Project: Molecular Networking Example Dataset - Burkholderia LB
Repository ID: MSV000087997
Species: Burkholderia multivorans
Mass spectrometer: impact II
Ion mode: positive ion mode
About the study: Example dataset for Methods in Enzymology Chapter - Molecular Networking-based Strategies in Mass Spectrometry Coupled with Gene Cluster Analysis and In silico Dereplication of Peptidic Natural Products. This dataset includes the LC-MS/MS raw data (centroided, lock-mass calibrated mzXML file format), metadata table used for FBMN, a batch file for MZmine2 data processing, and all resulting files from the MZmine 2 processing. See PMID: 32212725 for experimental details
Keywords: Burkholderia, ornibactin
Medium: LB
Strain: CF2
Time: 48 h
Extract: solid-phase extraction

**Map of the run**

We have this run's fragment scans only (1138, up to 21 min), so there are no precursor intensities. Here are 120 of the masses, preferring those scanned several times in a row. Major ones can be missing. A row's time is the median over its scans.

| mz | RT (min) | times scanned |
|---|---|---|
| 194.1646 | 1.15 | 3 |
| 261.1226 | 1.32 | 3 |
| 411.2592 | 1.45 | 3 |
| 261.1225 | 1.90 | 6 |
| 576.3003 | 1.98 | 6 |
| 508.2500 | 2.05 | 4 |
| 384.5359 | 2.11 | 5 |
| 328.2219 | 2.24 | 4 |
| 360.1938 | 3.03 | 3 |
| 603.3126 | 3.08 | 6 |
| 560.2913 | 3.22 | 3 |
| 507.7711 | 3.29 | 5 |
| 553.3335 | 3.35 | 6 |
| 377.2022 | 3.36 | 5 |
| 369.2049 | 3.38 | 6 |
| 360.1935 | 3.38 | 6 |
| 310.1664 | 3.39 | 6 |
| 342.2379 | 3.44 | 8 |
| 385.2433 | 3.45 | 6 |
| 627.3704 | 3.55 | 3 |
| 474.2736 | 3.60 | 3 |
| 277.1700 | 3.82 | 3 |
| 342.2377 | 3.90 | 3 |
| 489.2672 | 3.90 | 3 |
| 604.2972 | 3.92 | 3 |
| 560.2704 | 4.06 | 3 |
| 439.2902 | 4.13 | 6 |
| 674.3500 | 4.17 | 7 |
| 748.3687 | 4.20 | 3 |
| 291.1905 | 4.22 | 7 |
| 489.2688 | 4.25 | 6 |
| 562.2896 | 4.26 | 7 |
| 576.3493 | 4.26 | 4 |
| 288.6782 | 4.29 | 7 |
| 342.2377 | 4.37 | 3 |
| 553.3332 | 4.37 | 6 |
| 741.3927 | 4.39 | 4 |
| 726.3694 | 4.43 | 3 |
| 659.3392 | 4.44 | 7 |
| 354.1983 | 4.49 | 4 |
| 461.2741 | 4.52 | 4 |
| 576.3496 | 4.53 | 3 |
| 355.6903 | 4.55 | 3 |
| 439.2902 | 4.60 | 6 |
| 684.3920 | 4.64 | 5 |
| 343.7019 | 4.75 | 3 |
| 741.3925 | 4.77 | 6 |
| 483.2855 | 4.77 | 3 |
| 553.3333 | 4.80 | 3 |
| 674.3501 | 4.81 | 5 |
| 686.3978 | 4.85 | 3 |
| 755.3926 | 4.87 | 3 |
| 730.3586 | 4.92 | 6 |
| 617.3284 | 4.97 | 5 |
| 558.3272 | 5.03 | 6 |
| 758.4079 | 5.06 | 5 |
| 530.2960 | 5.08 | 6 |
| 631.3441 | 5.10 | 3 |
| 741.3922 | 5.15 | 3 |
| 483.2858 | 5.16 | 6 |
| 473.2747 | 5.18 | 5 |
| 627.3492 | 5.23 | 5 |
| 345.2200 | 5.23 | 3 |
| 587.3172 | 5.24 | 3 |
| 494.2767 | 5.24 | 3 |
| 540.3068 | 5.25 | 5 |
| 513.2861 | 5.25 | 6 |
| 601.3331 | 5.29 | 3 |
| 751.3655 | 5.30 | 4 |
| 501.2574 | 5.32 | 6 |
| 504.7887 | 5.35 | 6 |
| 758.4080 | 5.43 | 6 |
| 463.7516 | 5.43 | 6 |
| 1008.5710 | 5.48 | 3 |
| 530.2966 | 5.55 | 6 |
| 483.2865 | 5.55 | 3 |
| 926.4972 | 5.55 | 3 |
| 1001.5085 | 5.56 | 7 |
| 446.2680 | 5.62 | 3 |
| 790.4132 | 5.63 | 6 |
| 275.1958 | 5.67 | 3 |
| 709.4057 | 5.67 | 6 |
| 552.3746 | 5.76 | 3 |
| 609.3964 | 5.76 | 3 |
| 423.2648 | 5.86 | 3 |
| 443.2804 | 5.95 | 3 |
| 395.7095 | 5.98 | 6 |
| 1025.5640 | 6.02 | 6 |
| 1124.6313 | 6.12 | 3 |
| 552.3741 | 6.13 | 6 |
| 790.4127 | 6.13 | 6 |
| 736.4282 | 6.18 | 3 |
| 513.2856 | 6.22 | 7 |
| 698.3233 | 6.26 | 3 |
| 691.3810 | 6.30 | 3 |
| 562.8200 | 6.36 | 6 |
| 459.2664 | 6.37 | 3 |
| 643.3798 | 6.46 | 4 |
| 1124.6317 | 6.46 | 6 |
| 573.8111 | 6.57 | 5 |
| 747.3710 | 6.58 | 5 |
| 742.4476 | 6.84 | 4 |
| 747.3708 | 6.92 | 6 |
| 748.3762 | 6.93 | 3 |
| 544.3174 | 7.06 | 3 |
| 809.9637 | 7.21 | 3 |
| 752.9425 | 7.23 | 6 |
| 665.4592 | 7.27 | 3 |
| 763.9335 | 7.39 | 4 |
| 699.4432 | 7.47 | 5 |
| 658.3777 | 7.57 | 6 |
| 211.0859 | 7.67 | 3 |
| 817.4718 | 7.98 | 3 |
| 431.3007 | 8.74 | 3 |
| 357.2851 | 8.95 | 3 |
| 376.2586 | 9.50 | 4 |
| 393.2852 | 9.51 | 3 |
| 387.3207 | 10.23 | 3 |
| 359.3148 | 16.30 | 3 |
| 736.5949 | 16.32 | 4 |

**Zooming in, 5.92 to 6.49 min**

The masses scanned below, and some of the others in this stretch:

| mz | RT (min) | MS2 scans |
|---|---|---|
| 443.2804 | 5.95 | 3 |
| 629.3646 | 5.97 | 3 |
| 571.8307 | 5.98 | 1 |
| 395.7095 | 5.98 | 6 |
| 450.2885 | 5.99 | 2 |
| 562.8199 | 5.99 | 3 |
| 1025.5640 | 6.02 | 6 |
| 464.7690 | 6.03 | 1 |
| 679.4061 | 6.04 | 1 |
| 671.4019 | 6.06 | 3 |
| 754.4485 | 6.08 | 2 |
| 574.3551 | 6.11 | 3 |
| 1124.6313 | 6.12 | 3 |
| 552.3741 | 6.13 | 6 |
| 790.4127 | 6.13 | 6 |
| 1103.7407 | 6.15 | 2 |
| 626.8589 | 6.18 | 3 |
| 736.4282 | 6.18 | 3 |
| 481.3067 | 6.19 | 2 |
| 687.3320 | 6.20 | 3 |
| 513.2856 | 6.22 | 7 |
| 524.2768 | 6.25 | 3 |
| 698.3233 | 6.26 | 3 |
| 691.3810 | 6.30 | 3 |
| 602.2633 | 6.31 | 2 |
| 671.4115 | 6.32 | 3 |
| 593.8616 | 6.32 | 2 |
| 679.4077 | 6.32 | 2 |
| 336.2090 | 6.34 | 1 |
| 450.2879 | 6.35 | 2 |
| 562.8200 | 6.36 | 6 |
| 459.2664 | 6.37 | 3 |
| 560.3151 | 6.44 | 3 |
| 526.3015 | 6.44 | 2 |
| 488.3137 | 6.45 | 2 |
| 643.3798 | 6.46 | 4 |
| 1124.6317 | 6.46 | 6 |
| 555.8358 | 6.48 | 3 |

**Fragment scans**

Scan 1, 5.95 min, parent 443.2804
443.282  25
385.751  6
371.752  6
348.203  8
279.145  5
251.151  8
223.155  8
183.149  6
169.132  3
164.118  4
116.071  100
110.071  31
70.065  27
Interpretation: Small ions: 116.071 C5H10NO2+, 70.065 C4H8N+. Often a marker: 70.065 (proline immonium); isomers are possible. Ranked ion formulas (unconfirmed): C28H35N4O+, score 0.19. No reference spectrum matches.

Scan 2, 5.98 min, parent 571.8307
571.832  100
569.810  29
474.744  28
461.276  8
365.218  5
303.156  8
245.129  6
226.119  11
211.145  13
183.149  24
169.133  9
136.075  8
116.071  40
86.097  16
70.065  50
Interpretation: Small ions: 116.071 C5H10NO2+, 86.097 C5H12N+, 70.065 C4H8N+. Often a marker: 86.097 (leucine or isoleucine immonium), 70.065 (proline immonium); isomers are possible. Formula: undetermined. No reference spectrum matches.

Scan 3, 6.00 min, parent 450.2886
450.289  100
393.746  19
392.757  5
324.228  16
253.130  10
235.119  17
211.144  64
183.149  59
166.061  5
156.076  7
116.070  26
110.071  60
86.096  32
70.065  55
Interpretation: Small ions: 116.070 C5H10NO2+, 86.096 C5H12N+, 70.065 C4H8N+. Often a marker: 86.096 (leucine or isoleucine immonium), 70.065 (proline immonium); isomers are possible. Formula: undetermined. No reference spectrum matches.

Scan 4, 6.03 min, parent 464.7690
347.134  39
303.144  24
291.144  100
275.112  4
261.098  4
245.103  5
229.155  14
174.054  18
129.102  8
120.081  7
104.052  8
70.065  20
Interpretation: Small ions: 120.081 C8H10N+, 70.065 C4H8N+. Often a marker: 70.065 (proline immonium); isomers are possible. Formula: undetermined. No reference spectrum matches.

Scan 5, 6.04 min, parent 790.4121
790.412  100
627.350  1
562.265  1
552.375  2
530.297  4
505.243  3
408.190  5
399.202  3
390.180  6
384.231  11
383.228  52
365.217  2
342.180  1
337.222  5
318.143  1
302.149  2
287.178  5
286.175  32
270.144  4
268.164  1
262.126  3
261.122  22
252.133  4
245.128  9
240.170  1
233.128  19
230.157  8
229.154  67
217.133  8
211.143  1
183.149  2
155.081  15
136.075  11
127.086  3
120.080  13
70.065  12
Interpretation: [M+H]+ of C41H55N7O9; probably CCC(C)C(NC(=O)C1CCCN1C(=O)CNC(=O)C1CCCN1C(=O)C(Cc1ccccc1)NC(=O)C1CCCN1C(=O)C(N)Cc1ccc(O)cc1)C(=O)O or a near isomer. Confidence 0.73.
Assigned peaks: m/z 70.065 C4H8N+; m/z 120.080 C8H10N+; m/z 127.086 C6H11N2O+; m/z 136.075 C8H10NO+; m/z 155.081 C7H11N2O2+; m/z 217.133 C13H17N2O+; m/z 229.154 C11H21N2O3+; m/z 233.128 C13H17N2O2+; m/z 245.128 C14H17N2O2+; m/z 252.133 C12H18N3O3+; m/z 261.122 C14H17N2O3+; m/z 790.412 C41H56N7O9+ (precursor)

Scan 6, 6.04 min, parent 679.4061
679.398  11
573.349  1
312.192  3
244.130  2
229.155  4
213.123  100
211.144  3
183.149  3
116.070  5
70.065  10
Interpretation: Small ions: 116.070 C5H10NO2+, 70.065 C4H8N+. Formula: undetermined. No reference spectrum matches.

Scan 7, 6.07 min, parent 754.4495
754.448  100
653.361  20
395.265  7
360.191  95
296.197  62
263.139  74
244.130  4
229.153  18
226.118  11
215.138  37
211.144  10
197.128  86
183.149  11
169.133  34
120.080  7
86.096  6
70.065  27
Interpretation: Likely formula C39H59N7O8 ([M+H]+, ion C39H60N7O8+). Confidence 0.89. Class: Polypeptides.
Possible structures for C39H59N7O8 [M+H]+ (probability): CC(C)C(N)C(=O)N1CCCC1C(=O)NC(C(=O)NC(C(=O)N1CCCC1C(=O)N1CCCC1C(=O)NC(Cc1ccccc1)C(=O)O)C(C)C)C(C)C (in silico) 0.12; other 0.88
Assigned peaks: m/z 70.065 C4H8N+; m/z 86.096 C5H12N+; m/z 120.080 C8H10N+; m/z 169.133 C9H17N2O+; m/z 197.128 C10H17N2O2+; m/z 211.144 C11H19N2O2+; m/z 215.138 C10H19N2O3+; m/z 226.118 C10H16N3O3+; m/z 229.153 C11H21N2O3+; m/z 263.139 C14H19N2O3+; m/z 296.197 C15H26N3O3+; m/z 653.361 C34H49N6O7+; m/z 754.448 C39H60N7O8+ (precursor)

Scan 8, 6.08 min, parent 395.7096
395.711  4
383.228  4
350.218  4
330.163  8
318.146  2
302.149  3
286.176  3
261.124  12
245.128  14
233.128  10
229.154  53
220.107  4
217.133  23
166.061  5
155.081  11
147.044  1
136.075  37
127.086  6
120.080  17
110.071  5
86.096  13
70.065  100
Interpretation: Small ions: 86.096 C5H12N+, 70.065 C4H8N+. Often a marker: 70.065 (proline immonium); isomers are possible. Formula: undetermined. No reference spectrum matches.

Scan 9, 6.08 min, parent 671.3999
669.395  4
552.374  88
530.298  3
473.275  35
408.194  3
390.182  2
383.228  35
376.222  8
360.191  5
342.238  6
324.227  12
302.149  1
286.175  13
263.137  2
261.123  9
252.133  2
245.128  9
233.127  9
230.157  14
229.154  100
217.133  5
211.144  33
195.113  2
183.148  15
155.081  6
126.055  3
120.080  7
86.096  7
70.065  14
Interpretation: Small ions: 86.096 C5H12N+, 70.065 C4H8N+. Formula: undetermined. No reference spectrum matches.

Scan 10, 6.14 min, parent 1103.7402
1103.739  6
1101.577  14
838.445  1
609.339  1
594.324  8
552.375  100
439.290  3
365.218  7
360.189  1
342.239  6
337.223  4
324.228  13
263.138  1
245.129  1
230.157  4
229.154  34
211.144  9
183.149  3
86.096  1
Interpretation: Ion formula C56H99N10O12+; adduct and structure open. Some main peaks are unassigned, so the spectrum may be mixed.

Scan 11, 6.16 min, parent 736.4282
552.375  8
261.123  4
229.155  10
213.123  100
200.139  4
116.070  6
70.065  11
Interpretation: Small ions: 116.070 C5H10NO2+, 70.065 C4H8N+. Formula: undetermined. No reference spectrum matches.

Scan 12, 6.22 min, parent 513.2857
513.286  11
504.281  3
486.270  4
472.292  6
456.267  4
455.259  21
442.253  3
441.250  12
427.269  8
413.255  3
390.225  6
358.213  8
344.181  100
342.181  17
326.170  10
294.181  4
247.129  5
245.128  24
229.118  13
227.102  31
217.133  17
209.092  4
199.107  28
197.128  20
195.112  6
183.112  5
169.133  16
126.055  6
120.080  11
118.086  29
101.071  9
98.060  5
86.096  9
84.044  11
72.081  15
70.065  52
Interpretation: Small ions: 118.086 C5H12NO2+, 101.071 C4H9N2O+, 86.096 C5H12N+, 72.081 C4H10N+, 70.065 C4H8N+. Often a marker: 70.065 (proline immonium); isomers are possible. Formula: undetermined. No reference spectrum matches.

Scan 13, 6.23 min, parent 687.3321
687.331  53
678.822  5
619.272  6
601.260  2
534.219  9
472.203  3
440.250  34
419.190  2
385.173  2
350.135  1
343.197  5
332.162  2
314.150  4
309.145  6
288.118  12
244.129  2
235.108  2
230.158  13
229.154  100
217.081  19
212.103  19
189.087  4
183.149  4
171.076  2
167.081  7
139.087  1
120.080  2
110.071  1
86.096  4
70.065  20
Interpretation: Small ions: 70.065 C4H8N+. Often a marker: 70.065 (proline immonium); isomers are possible. Formula: undetermined. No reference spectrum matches.

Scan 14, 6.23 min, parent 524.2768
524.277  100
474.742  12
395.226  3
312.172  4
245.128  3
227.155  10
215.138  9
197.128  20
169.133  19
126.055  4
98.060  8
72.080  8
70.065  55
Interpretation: Small ions: 72.080 C4H10N+, 70.065 C4H8N+. Often a marker: 70.065 (proline immonium); isomers are possible. Formula: undetermined. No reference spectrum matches.

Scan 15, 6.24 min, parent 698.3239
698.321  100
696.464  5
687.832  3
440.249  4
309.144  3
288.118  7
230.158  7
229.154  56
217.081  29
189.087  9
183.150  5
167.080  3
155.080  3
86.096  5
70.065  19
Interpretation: Small ions: 86.096 C5H12N+, 70.065 C4H8N+. Often a marker: 70.065 (proline immonium); isomers are possible. Formula: undetermined. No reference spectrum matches.

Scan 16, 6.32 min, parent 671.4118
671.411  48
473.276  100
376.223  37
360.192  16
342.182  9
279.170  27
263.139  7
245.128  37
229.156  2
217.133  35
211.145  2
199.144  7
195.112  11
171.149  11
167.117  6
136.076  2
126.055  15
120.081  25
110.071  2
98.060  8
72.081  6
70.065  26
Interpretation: Tentatively CC(C)CC(NC(=O)C(Cc1ccccc1)NC(=O)C1CCCN1C(=O)C1CCCN1C(=O)C(NC(=O)C(N)C(C)C)C(C)C)C(=O)O or a related isomer (C35H54N6O7, [M+H]+). Confidence 0.55. Class: Polypeptides.
Assigned peaks: m/z 70.065 C4H8N+; m/z 72.081 C4H10N+; m/z 98.060 C5H8NO+; m/z 120.081 C8H10N+; m/z 126.055 C6H8NO2+; m/z 167.117 C9H15N2O+; m/z 171.149 C9H19N2O+; m/z 195.112 C10H15N2O2+; m/z 199.144 C10H19N2O2+; m/z 217.133 C13H17N2O+; m/z 245.128 C14H17N2O2+; m/z 263.139 C14H19N2O3+; m/z 279.170 C15H23N2O3+; m/z 473.276 C25H37N4O5+; m/z 671.411 C35H55N6O7+ (precursor)

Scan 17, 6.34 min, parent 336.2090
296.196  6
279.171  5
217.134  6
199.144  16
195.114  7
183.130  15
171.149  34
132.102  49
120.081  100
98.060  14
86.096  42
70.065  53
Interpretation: Small ions: 86.096 C5H12N+, 70.065 C4H8N+. Often a marker: 86.096 (leucine or isoleucine immonium), 70.065 (proline immonium); isomers are possible. Formula: undetermined. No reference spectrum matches.

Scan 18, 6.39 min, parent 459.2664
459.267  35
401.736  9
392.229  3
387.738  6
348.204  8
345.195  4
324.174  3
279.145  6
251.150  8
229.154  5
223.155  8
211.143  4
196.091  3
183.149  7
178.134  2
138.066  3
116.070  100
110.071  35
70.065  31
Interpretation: Small ions: 116.070 C5H10NO2+, 70.065 C4H8N+. Often a marker: 70.065 (proline immonium); isomers are possible. Formula: undetermined. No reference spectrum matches.

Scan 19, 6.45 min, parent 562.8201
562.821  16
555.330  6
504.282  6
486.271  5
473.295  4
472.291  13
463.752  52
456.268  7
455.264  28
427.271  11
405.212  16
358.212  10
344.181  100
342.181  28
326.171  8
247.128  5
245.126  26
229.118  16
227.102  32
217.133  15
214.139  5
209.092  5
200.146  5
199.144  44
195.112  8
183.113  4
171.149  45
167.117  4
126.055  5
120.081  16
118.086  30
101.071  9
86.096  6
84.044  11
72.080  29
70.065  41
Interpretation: Small ions: 118.086 C5H12NO2+, 101.071 C4H9N2O+, 86.096 C5H12N+, 84.044 C4H6NO+, 72.080 C4H10N+, 70.065 C4H8N+. Often a marker: 70.065 (proline immonium); isomers are possible. Formula: undetermined. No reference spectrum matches.

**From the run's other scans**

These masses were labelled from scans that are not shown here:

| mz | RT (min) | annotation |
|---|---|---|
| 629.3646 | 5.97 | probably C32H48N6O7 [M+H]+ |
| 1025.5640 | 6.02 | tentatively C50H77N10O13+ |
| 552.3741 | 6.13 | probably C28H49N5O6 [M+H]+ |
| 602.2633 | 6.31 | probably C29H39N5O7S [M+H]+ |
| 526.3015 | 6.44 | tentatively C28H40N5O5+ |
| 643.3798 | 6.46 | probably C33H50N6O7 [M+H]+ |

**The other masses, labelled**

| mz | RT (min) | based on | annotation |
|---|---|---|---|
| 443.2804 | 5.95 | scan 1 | unknown |
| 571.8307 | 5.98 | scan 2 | unknown |
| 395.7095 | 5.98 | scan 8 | unknown |
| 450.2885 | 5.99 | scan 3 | unknown |
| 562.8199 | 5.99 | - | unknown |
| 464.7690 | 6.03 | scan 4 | unknown |
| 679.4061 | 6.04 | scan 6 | unknown |
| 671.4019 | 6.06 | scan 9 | unknown |
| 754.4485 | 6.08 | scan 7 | probably C39H59N7O8 [M+H]+ |
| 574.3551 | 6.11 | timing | probably [M+Na]+ of the molecule that gives 552.3741 (C28H49N5O6) |
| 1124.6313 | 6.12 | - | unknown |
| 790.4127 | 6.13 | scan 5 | likely CCC(C)C(NC(=O)C1CCCN1C(=O)CNC(=O)C1CCCN1C(=O)C(Cc1ccccc1)NC(=O)C1CCCN1C(=O)C(N)Cc1ccc(O)cc1)C(=O)O or an isomer, C41H55N7O9 [M+H]+ |
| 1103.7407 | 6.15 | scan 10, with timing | probably [2M+H]+ of the molecule that gives 552.3741 (C28H49N5O6) |
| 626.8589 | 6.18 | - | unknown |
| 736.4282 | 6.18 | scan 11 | unknown |
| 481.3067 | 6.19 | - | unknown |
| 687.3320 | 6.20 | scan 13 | unknown |
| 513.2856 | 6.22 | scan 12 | unknown |
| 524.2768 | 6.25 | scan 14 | unknown |
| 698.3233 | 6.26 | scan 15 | unknown |
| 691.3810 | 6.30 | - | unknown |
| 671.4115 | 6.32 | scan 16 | tentatively CC(C)CC(NC(=O)C(Cc1ccccc1)NC(=O)C1CCCN1C(=O)C1CCCN1C(=O)C(NC(=O)C(N)C(C)C)C(C)C)C(=O)O or an isomer, C35H54N6O7 [M+H]+ |
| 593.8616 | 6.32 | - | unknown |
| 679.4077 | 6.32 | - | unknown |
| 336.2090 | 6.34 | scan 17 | unknown |
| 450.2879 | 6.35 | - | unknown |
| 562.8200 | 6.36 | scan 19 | unknown |
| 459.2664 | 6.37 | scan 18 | unknown |
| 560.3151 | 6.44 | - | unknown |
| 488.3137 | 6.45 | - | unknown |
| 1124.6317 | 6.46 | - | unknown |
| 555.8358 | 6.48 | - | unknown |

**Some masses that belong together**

- At 6.13 min, 3 masses probably come from one molecule, C28H49N5O6: 552.3741 [M+H]+, 574.3551 [M+Na]+ and 1103.7407 [2M+H]+.